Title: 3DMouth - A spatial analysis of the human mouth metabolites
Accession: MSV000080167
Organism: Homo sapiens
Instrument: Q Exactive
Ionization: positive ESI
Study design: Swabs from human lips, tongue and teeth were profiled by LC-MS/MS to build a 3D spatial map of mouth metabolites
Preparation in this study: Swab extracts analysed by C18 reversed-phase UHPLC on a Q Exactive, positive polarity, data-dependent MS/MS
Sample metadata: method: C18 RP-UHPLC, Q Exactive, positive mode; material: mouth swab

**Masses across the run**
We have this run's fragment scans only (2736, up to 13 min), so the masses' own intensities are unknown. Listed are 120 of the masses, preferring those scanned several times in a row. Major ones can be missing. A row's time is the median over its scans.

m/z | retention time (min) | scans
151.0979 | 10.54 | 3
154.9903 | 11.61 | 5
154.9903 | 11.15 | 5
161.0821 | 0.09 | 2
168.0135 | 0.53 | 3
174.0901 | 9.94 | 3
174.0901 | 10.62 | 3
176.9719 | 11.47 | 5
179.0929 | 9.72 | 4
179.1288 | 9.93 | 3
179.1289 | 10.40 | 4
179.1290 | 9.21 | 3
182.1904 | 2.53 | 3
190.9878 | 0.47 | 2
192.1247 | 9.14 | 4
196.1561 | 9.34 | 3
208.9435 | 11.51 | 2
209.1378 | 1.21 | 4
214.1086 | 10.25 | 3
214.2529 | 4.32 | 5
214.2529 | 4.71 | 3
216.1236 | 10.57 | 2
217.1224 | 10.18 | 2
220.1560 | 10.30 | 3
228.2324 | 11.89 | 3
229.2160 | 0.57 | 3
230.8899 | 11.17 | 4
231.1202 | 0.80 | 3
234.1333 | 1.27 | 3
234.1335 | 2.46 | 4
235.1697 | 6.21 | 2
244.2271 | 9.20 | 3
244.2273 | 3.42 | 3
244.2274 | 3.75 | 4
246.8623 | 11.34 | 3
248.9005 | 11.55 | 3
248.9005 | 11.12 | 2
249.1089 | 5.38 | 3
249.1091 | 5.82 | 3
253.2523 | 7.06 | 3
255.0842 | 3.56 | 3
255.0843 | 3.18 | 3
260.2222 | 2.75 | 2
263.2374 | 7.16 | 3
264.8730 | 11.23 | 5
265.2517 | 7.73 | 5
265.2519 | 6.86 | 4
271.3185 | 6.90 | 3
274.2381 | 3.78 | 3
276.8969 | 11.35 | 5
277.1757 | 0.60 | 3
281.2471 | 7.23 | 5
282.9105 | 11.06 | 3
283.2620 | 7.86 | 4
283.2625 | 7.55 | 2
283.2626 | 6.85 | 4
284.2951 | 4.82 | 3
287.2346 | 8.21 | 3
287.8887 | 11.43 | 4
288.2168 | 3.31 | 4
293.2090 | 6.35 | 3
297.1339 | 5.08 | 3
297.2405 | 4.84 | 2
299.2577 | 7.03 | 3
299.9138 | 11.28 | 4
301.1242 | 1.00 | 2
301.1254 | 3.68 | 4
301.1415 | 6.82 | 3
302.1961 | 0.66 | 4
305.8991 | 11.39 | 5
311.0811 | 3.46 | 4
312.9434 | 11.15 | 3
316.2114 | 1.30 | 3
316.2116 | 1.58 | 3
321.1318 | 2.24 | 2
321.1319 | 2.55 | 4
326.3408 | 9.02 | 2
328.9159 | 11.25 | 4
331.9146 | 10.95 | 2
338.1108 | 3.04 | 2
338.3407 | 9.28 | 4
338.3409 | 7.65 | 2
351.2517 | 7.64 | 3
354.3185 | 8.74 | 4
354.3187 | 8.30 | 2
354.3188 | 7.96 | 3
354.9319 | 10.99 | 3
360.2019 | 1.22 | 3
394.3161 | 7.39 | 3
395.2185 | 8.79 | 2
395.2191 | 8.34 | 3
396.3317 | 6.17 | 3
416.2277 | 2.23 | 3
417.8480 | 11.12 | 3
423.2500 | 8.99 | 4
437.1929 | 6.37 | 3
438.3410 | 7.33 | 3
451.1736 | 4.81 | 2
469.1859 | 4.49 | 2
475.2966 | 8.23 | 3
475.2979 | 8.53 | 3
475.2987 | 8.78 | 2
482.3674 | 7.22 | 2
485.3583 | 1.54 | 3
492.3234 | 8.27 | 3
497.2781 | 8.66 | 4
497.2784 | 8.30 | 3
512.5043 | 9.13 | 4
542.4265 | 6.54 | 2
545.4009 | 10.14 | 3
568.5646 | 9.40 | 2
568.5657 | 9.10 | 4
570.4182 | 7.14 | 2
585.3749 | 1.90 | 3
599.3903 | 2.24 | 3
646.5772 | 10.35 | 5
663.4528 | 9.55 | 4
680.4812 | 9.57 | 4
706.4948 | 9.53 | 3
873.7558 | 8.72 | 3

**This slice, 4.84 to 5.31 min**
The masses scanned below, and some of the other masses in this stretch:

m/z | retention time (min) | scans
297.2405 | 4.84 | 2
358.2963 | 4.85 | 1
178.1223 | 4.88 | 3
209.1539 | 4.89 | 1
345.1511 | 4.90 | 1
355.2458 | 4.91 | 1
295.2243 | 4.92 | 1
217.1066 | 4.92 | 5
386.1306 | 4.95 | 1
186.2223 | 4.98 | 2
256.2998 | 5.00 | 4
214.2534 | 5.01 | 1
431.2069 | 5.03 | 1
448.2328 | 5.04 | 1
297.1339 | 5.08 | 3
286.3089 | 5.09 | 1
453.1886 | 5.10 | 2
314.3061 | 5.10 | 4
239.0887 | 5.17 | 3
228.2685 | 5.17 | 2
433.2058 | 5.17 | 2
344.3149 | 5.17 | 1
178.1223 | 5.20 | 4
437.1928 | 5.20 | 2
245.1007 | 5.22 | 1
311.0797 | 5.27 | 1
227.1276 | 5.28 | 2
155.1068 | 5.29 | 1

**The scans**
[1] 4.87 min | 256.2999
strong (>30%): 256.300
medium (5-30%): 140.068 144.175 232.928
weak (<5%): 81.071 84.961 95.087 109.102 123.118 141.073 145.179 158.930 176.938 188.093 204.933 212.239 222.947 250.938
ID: Composition C17H38N+; not identified further. A better scan would help confirm this.

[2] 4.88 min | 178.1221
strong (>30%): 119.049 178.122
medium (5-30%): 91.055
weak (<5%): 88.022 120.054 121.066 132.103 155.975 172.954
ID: Composition C11H16NO+; not identified further. A better scan would help confirm this.
Fragment ions:
91.055: C7H7+ loss of C4H9NO
119.049: C8H7O+ loss of C3H9N
121.066: C8H9O+ loss of C3H7N
178.122: precursor

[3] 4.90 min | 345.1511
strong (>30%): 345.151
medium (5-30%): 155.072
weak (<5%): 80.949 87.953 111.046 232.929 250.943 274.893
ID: [M+Na]+ of C14H26O8; best candidate, uncertain: bis[2-(2-hydroxyethoxy)ethyl] hexanedioate, O=C(CCCCC(=O)OCCOCCO)OCCOCCO. This ion alone may not settle the call.
Fragment ions:
111.046: C6H7O2+
155.072: C8H11O3+
345.151: precursor

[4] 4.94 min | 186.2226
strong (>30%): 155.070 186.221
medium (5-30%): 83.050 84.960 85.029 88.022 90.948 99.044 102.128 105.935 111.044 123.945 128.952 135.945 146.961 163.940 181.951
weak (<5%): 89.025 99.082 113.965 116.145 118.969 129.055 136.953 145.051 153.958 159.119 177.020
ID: Best ion formula, uncertain: C12H28N+. The call may need more than this one scan. Some main peaks are unassigned, so the spectrum may be mixed.

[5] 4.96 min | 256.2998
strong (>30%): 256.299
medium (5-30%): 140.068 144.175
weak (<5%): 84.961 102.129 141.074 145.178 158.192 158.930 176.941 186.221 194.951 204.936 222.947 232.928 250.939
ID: Composition C17H38N+; not identified further. A better scan would help confirm this.

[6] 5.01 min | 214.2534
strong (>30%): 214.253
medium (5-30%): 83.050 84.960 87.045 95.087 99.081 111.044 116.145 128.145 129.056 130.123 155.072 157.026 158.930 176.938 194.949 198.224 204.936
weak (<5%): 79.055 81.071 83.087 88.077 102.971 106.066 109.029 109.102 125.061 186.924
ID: Best ion formula, uncertain: C14H32N+. The call may need more than this one scan.

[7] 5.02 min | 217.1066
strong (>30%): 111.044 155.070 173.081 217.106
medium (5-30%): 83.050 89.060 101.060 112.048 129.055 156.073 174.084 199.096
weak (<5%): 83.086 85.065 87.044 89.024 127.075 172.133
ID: [M+H]+ of C10H16O5; best candidate, uncertain: Lactone G (AA-DEG), O=C1CCCCC(=O)OCCOCCO1.
Fragment ions:
83.050: C5H7O+
83.086: C6H11+
89.060: C4H9O2+
101.060: C5H9O2+
111.044: C6H7O2+
127.075: C7H11O2+ loss of C3H6O3
129.055: C6H9O3+ loss of C4H8O2
155.070: C8H11O3+ loss of C2H6O2
173.081: C8H13O4+ loss of C2H4O
199.096: C10H15O4+ loss of H2O
217.106: precursor
Chance of each structure for C10H16O5 [M+H]+:
63% Lactone G (AA-DEG), O=C1CCCCC(=O)OCCOCCO1
37% other

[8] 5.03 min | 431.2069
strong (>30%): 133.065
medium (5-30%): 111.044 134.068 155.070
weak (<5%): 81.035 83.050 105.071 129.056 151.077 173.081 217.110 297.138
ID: Composition C24H31O7+; not identified further. This ion alone may not settle the call.
Fragment ions:
111.044: C6H7O2+
133.065: C9H9O+
155.070: C8H11O3+

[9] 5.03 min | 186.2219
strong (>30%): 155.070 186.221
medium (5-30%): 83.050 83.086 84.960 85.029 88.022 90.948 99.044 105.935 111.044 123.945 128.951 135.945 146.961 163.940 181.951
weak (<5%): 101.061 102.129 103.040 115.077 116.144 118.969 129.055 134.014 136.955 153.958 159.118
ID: Composition C12H28N+; not identified further. May be an in-source fragment. Some main peaks are unassigned, so the spectrum may be mixed.

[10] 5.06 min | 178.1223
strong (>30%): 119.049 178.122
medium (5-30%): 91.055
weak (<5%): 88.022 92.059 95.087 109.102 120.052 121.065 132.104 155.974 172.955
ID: Composition C11H16NO+; not identified further. A better scan would help confirm this.
Fragment ions:
91.055: C7H7+ loss of C4H9NO
119.049: C8H7O+ loss of C3H9N
121.065: C8H9O+ loss of C3H7N
178.122: precursor

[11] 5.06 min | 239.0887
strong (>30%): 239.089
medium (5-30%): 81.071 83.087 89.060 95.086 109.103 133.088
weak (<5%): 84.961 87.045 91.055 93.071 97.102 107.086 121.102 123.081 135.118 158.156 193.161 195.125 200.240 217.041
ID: [M+Na]+ of C10H16O5; best candidate, uncertain: Lactone G (AA-DEG), O=C1CCCCC(=O)OCCOCCO1. This ion alone may not settle the call.
Fragment ions:
81.071: C6H9+
83.087: C6H11+
87.045: C4H7O2+
89.060: C4H9O2+
91.055: C7H7+
93.071: C7H9+
95.086: C7H11+
97.102: C7H13+
107.086: C8H11+
109.103: C8H13+
121.102: C9H13+
123.081: C8H11O+
133.088: C6H13O3+
239.089: precursor

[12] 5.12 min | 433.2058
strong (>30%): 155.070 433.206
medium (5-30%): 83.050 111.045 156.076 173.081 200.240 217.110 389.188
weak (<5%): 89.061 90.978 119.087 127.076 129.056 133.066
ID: [M+H]+ of C20H32O10; best candidate, uncertain: 1,4,7,14,17,20-hexaoxacyclohexacosane-8,13,21,26-tetrone, O=C1CCCCC(=O)OCCOCCOC(=O)CCCCC(=O)OCCOCCO1. Class: Carboxylic acids and derivatives.
Fragment ions:
83.050: C5H7O+
111.045: C6H7O2+
155.070: C8H11O3+
173.081: C8H13O4+
433.206: precursor
Chance of each structure for C20H32O10 [M+H]+:
64% 1,4,7,14,17,20-hexaoxacyclohexacosane-8,13,21,26-tetrone, O=C1CCCCC(=O)OCCOCCOC(=O)CCCCC(=O)OCCOCCO1
36% other

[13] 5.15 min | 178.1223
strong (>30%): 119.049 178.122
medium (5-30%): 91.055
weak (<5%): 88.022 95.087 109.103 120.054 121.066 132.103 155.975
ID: Composition C11H16NO+; not identified further. A better scan would help confirm this.
Fragment ions:
91.055: C7H7+ loss of C4H9NO
119.049: C8H7O+ loss of C3H9N
178.122: precursor

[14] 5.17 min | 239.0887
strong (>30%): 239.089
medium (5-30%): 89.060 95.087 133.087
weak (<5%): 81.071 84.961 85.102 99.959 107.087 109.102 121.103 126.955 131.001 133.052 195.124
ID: [M+Na]+ of C10H16O5; best candidate, uncertain: Lactone G (AA-DEG), O=C1CCCCC(=O)OCCOCCO1. This ion alone may not settle the call.
Fragment ions:
81.071: C6H9+
85.102: C6H13+
89.060: C4H9O2+
95.087: C7H11+
107.087: C8H11+
109.102: C8H13+
121.103: C9H13+
133.087: C6H13O3+
239.089: precursor

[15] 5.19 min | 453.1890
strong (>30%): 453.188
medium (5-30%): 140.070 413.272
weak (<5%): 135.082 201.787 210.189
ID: Best ion formula, uncertain: C24H30NaO7+. This ion alone may not settle the call.

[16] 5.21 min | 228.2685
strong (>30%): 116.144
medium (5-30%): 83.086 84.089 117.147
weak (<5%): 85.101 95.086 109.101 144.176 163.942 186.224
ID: Formula candidates: C15H34N+ 0.71. Assuming C15H34N+: assigned product ions: 116.144 C7H18N+, 83.086 C6H11+.

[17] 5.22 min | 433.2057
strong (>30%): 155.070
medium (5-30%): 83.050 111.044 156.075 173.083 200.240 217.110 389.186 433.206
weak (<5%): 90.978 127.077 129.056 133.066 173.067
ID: [M+H]+ of C20H32O10; best candidate, uncertain: 1,4,7,14,17,20-hexaoxacyclohexacosane-8,13,21,26-tetrone, O=C1CCCCC(=O)OCCOCCOC(=O)CCCCC(=O)OCCOCCO1. Class: Carboxylic acids and derivatives.
Fragment ions:
83.050: C5H7O+
111.044: C6H7O2+
155.070: C8H11O3+
173.083: C8H13O4+
433.206: precursor
Chance of each structure for C20H32O10 [M+H]+:
65% 1,4,7,14,17,20-hexaoxacyclohexacosane-8,13,21,26-tetrone, O=C1CCCCC(=O)OCCOCCOC(=O)CCCCC(=O)OCCOCCO1
35% other

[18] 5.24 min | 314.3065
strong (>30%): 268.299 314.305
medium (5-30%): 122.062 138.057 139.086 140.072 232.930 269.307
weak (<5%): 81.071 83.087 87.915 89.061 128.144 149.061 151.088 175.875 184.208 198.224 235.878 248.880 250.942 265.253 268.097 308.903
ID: Likely formula C19H39NO2 ([M+H]+, ion C19H40NO2+). A better scan would help confirm this.
Fragment ions:
83.087: C6H11+
128.144: C8H18N+
184.208: C12H26N+
198.224: C13H28N+
268.299: C18H38N+ loss of CH2O2
314.305: precursor
Chance of each structure for C19H39NO2 [M+H]+:
11% CCCCCCCCCCCC(NCCCCCC)C(=O)O (in silico)
89% other

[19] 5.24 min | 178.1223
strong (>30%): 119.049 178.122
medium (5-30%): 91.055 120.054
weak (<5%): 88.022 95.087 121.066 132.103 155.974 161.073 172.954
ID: Composition C11H16NO+; not identified further. A better scan would help confirm this.
Fragment ions:
91.055: C7H7+ loss of C4H9NO
119.049: C8H7O+ loss of C3H9N
178.122: precursor

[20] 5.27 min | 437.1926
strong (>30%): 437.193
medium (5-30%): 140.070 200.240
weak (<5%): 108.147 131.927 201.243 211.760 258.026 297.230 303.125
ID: Best ion formula, uncertain: C24H30NaO6+. A better scan would help confirm this.

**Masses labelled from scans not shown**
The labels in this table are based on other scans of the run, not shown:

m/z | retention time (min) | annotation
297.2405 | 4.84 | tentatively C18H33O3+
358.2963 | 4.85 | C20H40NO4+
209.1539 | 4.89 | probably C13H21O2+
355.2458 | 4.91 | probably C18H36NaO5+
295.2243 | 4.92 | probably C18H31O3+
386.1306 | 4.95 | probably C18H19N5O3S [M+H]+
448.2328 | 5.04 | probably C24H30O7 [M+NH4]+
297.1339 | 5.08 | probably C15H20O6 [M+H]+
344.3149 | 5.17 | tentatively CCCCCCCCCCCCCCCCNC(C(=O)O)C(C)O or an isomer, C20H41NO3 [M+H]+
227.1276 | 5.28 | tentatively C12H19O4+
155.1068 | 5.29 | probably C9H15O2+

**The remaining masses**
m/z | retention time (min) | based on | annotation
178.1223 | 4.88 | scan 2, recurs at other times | probably C11H16NO+ (perhaps background, or a peak's tail)
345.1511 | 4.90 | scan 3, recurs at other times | tentatively bis[2-(2-hydroxyethoxy)ethyl] hexanedioate, C14H26O8 [M+Na]+, usually a lab contaminant (perhaps background, or a peak's tail)
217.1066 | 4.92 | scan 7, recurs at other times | tentatively Lactone G (AA-DEG), C10H16O5 [M+H]+, usually a lab contaminant (perhaps background, or a peak's tail)
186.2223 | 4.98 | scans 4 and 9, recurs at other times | tentatively C12H28N+ (the spectrum may be mixed) (perhaps background, or a peak's tail)
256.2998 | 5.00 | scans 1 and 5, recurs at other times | probably C17H38N+ (perhaps background, or a peak's tail)
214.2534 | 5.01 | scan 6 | tentatively C14H32N+
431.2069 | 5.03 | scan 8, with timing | probably [M+H]+ of the molecule that gives 448.2328 (C24H30O7)
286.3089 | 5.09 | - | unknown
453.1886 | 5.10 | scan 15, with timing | probably [M+Na]+ of the molecule that gives 448.2328 (C24H30O7)
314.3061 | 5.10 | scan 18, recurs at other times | probably C19H39NO2 [M+H]+ (perhaps background, or a peak's tail)
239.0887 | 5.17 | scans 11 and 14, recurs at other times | tentatively Lactone G (AA-DEG), C10H16O5 [M+Na]+, usually a lab contaminant (perhaps background, or a peak's tail)
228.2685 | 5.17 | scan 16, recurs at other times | unknown (perhaps background, or a peak's tail)
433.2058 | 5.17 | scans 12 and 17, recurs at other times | tentatively 1,4,7,14,17,20-hexaoxacyclohexacosane-8,13,21,26-tetrone, C20H32O10 [M+H]+, usually a lab contaminant (perhaps background, or a peak's tail)
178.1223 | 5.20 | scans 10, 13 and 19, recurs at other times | probably C11H16NO+ (perhaps background, or a peak's tail)
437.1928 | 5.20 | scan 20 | tentatively C24H30NaO6+
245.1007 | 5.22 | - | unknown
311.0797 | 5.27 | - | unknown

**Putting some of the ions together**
- At 5.04 min, 3 masses probably come from one molecule, C24H30O7: 448.2328 [M+NH4]+, 431.2069 [M+H]+ and 453.1886 [M+Na]+.